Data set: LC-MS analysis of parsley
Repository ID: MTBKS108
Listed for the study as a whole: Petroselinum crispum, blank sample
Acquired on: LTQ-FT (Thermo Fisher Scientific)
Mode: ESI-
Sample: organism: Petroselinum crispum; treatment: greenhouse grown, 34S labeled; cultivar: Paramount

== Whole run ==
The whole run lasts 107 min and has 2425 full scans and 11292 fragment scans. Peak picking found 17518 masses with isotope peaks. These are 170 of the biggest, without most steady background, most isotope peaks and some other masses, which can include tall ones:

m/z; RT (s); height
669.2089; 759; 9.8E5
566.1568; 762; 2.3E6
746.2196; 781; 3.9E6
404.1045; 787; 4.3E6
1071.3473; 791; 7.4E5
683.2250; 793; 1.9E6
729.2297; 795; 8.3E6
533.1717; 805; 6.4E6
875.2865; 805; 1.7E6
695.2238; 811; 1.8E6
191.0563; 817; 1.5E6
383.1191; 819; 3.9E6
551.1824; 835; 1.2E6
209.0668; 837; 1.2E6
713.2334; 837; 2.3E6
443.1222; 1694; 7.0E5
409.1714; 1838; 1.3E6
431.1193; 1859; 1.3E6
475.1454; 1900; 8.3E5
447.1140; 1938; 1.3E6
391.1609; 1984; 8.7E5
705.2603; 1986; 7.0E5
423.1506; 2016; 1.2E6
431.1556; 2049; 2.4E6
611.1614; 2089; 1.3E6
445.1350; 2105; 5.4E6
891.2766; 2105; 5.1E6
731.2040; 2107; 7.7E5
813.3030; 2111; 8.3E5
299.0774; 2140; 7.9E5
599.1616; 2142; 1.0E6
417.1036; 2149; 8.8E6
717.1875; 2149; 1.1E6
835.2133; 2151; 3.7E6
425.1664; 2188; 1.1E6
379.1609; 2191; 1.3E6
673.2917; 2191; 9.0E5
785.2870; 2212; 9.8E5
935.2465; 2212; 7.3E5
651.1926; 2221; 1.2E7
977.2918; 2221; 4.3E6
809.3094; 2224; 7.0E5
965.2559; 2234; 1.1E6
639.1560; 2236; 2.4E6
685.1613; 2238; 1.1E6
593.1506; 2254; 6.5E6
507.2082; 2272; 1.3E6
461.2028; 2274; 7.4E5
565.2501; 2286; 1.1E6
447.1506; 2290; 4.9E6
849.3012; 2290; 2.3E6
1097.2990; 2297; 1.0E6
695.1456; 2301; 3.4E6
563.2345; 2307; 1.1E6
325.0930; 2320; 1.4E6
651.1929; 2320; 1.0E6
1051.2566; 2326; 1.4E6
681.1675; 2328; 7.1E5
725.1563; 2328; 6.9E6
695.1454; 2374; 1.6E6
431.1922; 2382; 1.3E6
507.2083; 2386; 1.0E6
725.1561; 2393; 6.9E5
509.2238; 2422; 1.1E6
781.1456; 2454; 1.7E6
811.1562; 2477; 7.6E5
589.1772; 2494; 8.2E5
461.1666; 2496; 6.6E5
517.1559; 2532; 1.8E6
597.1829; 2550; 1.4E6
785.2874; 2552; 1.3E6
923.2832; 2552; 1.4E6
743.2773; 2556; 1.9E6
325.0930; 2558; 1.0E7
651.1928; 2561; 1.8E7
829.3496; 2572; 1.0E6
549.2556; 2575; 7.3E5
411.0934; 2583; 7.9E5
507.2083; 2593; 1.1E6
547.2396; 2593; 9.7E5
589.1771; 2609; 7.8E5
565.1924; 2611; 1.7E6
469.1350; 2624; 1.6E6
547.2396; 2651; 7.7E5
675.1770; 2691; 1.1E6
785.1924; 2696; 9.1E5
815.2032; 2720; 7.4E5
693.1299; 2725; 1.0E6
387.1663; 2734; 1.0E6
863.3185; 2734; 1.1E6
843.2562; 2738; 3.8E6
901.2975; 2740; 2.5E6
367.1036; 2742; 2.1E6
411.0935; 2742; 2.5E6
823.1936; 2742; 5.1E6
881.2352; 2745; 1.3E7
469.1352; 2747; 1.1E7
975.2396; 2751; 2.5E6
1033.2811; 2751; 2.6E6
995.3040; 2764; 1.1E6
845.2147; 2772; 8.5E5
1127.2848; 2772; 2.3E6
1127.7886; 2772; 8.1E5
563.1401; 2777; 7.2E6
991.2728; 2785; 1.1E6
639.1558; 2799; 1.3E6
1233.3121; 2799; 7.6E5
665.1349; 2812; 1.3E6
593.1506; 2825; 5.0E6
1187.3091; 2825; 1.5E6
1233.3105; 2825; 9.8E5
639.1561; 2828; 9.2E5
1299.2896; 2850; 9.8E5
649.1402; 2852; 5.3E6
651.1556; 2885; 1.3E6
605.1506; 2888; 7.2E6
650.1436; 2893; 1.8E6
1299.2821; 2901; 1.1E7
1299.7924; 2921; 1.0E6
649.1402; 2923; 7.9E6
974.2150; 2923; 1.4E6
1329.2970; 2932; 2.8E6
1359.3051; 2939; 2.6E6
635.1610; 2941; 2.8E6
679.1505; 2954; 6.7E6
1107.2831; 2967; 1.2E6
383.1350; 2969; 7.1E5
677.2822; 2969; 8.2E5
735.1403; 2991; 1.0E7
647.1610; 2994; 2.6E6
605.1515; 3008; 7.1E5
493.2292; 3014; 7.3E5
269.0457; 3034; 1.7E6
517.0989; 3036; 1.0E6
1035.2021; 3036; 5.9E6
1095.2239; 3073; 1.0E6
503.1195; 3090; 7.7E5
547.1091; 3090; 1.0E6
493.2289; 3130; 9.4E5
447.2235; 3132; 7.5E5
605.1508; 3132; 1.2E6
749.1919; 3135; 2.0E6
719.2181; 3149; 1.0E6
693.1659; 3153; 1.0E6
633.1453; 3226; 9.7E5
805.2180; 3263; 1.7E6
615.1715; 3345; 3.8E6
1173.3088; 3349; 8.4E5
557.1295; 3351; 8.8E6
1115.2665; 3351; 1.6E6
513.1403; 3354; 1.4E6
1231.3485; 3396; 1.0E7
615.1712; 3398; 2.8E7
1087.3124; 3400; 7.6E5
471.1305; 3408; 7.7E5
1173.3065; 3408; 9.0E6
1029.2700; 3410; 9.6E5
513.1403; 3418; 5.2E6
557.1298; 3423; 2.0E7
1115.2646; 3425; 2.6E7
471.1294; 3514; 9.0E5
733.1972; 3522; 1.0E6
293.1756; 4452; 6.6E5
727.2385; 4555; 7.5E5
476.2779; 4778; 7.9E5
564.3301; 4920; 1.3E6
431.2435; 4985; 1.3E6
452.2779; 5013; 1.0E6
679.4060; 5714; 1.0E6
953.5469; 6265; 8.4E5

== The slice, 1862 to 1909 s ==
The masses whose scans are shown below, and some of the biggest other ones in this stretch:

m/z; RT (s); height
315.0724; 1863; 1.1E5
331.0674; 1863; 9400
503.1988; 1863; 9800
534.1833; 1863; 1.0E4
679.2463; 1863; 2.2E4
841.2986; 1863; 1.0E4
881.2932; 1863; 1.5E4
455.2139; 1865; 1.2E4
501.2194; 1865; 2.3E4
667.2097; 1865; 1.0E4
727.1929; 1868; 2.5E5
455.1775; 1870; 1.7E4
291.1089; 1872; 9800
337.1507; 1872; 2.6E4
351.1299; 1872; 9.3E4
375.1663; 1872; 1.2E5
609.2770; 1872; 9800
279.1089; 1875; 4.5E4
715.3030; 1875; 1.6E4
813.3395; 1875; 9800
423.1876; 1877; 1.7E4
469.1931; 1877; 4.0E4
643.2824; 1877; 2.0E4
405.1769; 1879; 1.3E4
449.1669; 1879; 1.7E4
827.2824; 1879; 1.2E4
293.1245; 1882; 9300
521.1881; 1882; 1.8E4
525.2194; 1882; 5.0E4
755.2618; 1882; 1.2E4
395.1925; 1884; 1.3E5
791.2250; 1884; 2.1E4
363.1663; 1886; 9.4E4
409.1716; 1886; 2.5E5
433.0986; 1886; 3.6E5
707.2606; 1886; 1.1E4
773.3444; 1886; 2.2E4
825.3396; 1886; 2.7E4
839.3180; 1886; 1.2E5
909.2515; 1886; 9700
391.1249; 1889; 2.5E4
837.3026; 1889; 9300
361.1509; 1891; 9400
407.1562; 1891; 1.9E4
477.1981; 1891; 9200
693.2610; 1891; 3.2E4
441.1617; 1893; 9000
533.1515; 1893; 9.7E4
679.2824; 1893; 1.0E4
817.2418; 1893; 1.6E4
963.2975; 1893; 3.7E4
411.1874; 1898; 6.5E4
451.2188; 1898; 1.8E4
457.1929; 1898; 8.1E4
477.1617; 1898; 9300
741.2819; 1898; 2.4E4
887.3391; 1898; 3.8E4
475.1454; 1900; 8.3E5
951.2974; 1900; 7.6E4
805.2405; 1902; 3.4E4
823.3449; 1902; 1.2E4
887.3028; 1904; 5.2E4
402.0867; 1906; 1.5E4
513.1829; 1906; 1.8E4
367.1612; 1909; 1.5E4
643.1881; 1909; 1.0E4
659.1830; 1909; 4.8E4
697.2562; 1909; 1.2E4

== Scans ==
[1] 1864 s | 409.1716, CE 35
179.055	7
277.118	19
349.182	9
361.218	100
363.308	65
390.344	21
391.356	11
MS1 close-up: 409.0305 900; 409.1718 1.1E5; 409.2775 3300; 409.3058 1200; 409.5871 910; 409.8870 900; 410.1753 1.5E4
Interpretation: Best ion formula, uncertain: C17H29O11-. A better scan would help confirm this. Much of the strong signal is not assigned to this ion.

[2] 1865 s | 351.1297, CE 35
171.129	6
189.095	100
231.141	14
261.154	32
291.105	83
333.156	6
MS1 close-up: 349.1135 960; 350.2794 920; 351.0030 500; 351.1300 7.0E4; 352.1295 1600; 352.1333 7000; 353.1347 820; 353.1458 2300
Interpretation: The ion is C14H23O10-. A better scan would help confirm this. Much of the strong signal is not assigned to this ion.

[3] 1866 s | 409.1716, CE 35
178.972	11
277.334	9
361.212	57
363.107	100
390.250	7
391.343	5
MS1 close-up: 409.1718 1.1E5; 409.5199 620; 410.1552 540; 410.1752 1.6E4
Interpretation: Best ion formula, uncertain: C17H29O11-. A better scan would help confirm this. Much of the strong signal is not assigned to this ion.

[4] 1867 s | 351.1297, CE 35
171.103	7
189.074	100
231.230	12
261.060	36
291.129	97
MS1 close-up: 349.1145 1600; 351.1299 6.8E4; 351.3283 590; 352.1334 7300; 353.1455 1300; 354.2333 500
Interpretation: The ion is C14H23O10-. A better scan would help confirm this.

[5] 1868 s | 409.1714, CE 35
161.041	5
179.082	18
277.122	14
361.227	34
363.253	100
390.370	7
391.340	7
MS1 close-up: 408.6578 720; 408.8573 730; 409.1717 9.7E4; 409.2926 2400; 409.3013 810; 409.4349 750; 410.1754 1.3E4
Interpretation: The ion is C17H29O11-. A better scan would help confirm this. Much of the strong signal is not assigned to this ion.

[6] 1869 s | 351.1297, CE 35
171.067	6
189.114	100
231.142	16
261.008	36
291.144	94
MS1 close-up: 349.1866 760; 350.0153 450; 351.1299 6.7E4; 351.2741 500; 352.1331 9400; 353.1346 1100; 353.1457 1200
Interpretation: The ion is C14H23O10-. A better scan would help confirm this.

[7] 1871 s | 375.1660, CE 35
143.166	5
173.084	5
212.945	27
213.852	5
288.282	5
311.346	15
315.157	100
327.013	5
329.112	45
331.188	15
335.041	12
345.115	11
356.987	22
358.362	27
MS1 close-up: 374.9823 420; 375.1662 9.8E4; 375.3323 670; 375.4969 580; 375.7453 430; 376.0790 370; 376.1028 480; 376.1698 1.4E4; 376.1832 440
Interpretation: Best ion formula, uncertain: C17H27O9-. This ion alone may not settle the call. Much of the strong signal is not assigned to this ion.

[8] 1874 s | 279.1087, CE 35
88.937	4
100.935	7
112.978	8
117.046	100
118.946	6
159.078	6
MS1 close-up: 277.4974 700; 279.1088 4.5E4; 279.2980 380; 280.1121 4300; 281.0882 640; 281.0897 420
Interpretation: Candidate ion formulas, none certain: C12H15N4O4- 0.14. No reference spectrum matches.

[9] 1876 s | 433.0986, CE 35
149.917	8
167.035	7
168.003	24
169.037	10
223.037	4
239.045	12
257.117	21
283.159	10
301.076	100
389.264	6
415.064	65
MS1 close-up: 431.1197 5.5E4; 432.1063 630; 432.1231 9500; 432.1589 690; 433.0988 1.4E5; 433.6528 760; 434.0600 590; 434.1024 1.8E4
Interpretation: The ion is C17H21O13-. A better scan would help confirm this.

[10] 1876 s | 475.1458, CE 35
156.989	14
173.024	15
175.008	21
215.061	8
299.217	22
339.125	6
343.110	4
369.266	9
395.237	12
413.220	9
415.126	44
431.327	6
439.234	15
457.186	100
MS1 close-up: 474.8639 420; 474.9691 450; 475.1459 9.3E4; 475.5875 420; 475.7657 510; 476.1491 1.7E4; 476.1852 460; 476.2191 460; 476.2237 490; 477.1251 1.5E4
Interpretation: The ion is C20H27O13-. A better scan would help confirm this. Much of the strong signal is not assigned to this ion.

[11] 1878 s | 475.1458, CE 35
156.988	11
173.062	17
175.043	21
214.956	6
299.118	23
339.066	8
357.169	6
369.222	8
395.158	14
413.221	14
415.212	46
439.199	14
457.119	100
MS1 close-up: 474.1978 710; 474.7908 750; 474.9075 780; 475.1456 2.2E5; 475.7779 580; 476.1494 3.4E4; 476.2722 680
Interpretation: The ion is C20H27O13-. A better scan would help confirm this. Much of the strong signal is not assigned to this ion.

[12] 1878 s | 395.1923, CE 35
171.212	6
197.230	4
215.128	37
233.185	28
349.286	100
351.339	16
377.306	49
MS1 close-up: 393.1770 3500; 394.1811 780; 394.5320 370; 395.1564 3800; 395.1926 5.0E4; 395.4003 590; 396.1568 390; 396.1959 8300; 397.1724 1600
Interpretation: The ion is C17H31O10-. A better scan would help confirm this. Much of the strong signal is not assigned to this ion.

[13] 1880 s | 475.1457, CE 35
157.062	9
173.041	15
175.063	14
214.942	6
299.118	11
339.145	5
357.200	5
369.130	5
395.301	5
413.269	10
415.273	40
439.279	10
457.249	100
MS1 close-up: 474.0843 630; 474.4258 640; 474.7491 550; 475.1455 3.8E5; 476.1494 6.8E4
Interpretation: The ion is C20H27O13-. A better scan would help confirm this. Much of the strong signal is not assigned to this ion.

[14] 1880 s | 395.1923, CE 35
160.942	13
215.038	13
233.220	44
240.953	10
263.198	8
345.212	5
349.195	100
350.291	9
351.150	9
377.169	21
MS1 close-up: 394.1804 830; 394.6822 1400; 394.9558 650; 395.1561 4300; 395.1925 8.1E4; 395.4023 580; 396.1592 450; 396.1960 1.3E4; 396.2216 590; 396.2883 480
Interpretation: The ion is C17H31O10-. A better scan would help confirm this. Much of the strong signal is not assigned to this ion.

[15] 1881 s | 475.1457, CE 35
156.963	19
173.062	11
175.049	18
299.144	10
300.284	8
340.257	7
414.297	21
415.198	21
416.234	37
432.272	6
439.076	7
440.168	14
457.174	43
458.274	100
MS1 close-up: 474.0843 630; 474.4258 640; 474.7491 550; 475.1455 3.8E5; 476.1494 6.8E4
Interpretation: The ion is C20H27O13-. A better scan would help confirm this. Much of the strong signal is not assigned to this ion.

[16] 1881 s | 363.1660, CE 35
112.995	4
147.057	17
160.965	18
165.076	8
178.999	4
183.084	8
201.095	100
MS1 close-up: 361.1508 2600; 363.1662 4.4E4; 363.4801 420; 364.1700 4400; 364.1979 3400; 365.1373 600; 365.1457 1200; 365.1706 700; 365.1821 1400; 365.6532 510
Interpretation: Best ion formula, uncertain: C16H27O9-. This ion alone may not settle the call. Much of the strong signal is not assigned to this ion.

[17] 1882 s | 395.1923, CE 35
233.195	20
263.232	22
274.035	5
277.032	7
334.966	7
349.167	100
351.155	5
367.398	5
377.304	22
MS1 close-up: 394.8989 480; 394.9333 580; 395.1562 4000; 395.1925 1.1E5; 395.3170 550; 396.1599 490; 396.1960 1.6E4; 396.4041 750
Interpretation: The ion is C17H31O10-. A better scan would help confirm this. Much of the strong signal is not assigned to this ion.

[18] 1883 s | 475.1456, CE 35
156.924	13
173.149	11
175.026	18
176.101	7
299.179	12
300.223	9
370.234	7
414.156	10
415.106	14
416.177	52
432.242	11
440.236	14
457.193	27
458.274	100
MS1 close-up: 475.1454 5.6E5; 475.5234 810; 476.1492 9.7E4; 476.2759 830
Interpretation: Best ion formula, uncertain: C20H27O13-. Much of the strong signal is not assigned to this ion.

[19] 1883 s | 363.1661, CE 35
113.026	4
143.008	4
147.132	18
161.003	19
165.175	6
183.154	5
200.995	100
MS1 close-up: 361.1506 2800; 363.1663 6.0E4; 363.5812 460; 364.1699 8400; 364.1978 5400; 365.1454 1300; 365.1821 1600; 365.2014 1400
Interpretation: The ion is C16H27O9-. A better scan would help confirm this. Much of the strong signal is not assigned to this ion.

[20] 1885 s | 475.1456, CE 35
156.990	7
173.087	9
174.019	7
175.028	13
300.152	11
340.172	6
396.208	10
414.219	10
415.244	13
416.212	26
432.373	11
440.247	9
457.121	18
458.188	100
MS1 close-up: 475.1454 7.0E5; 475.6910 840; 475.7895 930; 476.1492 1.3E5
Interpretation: The ion is C20H27O13-. A better scan would help confirm this. Much of the strong signal is not assigned to this ion.

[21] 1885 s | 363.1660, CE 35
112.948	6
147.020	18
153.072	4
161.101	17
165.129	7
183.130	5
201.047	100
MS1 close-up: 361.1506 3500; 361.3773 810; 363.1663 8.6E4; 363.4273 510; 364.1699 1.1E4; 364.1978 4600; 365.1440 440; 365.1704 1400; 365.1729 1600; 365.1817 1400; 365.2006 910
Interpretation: The ion is C16H27O9-. A better scan would help confirm this. Much of the strong signal is not assigned to this ion.

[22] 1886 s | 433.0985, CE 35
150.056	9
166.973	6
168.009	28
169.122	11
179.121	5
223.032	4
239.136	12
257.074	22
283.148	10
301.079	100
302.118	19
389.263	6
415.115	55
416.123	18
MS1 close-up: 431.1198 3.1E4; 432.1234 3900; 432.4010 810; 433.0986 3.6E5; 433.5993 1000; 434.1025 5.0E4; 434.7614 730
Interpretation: The ion is C17H21O13-. A better scan would help confirm this.

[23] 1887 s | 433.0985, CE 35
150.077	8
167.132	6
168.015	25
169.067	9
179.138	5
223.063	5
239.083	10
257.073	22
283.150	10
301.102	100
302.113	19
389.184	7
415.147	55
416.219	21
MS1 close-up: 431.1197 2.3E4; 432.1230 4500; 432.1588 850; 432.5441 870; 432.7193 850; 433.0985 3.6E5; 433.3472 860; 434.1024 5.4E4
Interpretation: The ion is C17H21O13-. A better scan would help confirm this. Much of the strong signal is not assigned to this ion.

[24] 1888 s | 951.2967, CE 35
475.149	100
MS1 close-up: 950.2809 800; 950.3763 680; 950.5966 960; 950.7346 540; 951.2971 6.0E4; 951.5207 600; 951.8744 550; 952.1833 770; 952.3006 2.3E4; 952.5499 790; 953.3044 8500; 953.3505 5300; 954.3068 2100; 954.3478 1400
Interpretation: Best ion formula, uncertain: C40H55O26-.

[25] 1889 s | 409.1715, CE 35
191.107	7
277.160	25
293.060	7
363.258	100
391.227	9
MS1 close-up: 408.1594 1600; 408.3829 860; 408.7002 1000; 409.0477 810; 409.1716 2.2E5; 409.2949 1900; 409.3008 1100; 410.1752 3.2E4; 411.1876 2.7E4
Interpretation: The ion is C17H29O11-. This ion alone may not settle the call. Much of the strong signal is not assigned to this ion.

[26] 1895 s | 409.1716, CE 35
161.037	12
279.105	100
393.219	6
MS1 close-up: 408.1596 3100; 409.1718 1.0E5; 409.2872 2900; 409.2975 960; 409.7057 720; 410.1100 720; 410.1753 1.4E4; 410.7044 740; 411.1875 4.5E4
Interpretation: The ion is C17H29O11-. This ion alone may not settle the call. Much of the strong signal is not assigned to this ion.

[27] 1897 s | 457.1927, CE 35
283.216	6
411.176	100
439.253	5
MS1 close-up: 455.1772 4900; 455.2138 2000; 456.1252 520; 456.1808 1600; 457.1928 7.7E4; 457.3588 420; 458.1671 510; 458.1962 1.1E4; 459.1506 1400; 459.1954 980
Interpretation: Candidate ion formulas, none certain: C19H29N4O9- 0.09. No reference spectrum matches.

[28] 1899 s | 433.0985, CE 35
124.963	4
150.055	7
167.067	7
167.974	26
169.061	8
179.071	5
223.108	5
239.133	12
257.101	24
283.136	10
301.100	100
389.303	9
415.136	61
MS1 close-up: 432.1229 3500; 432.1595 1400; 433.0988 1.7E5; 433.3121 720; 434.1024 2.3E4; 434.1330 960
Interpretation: The ion is C17H21O13-. A better scan would help confirm this. Much of the strong signal is not assigned to this ion.

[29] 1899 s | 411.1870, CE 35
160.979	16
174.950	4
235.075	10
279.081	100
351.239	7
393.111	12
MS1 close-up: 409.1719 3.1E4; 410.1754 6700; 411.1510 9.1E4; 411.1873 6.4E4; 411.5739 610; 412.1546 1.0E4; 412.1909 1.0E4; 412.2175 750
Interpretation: Best ion formula, uncertain: C17H31O11-. This ion alone may not settle the call. Much of the strong signal is not assigned to this ion. The spectrum may be mixed.

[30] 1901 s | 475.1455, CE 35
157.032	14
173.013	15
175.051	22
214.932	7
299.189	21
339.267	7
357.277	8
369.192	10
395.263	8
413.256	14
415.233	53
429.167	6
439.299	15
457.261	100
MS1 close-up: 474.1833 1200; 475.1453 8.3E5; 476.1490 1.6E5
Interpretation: The ion is C20H27O13-. A better scan would help confirm this. Much of the strong signal is not assigned to this ion.

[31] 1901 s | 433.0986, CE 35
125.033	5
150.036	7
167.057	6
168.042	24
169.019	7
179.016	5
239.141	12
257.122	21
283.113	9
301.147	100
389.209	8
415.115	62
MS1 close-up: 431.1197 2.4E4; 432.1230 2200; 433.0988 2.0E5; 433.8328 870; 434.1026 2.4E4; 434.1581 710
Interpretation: The ion is C17H21O13-. A better scan would help confirm this. Much of the strong signal is not assigned to this ion.

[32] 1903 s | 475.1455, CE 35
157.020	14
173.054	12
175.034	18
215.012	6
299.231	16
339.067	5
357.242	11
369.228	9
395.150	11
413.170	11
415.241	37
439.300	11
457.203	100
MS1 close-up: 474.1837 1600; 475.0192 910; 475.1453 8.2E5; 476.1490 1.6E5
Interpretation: The ion is C20H27O13-. A better scan would help confirm this. Much of the strong signal is not assigned to this ion.

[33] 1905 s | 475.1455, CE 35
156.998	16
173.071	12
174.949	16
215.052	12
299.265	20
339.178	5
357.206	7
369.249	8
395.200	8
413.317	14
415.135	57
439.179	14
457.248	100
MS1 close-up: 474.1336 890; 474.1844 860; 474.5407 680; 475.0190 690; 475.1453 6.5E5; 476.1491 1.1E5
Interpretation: The ion is C20H27O13-. A better scan would help confirm this. Much of the strong signal is not assigned to this ion.

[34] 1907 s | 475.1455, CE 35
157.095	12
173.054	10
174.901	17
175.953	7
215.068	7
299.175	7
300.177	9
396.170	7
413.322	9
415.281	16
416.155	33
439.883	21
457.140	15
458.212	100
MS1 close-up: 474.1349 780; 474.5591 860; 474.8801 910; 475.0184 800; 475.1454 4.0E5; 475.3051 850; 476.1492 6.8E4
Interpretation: The ion is C20H27O13-. A better scan would help confirm this. Much of the strong signal is not assigned to this ion.

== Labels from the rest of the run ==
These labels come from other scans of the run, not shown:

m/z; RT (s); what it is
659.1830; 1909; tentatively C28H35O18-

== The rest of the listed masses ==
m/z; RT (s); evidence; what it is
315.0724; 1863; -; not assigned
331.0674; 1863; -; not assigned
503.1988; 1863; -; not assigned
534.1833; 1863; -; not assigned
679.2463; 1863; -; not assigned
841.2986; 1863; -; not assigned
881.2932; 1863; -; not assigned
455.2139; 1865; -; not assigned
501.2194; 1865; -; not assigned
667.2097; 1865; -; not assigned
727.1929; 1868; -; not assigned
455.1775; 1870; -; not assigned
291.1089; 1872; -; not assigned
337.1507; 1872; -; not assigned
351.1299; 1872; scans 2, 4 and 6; probably C14H23O10- (the spectrum may be mixed)
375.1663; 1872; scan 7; tentatively C17H27O9- (the spectrum may be mixed)
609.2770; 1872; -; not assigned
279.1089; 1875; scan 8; not assigned
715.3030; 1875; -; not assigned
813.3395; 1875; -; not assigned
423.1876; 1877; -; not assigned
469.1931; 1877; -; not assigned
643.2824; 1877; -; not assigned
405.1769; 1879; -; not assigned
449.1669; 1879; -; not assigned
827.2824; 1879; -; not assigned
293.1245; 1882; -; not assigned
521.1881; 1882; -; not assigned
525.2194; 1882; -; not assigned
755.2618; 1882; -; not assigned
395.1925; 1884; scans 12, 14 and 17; probably C17H31O10- (the spectrum may be mixed)
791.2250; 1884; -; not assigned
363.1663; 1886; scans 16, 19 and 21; tentatively C16H27O9- (the spectrum may be mixed)
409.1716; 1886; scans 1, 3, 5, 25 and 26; tentatively C17H29O11- (the spectrum may be mixed)
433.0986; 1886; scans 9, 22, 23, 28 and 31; probably C17H21O13-
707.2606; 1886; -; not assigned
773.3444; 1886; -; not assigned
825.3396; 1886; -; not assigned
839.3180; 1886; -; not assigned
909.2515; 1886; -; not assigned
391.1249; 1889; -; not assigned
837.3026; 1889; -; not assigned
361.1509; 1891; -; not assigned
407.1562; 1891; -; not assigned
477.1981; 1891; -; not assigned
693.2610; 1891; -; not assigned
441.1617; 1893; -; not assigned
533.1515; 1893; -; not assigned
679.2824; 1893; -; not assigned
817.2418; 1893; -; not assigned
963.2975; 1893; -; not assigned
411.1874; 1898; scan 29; tentatively C17H31O11- (the spectrum may be mixed)
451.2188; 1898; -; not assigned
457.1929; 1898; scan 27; not assigned
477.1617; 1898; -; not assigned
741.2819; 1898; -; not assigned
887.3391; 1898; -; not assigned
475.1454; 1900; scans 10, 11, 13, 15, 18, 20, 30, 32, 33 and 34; probably C20H27O13- (the spectrum may be mixed)
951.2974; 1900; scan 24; tentatively C40H55O26-
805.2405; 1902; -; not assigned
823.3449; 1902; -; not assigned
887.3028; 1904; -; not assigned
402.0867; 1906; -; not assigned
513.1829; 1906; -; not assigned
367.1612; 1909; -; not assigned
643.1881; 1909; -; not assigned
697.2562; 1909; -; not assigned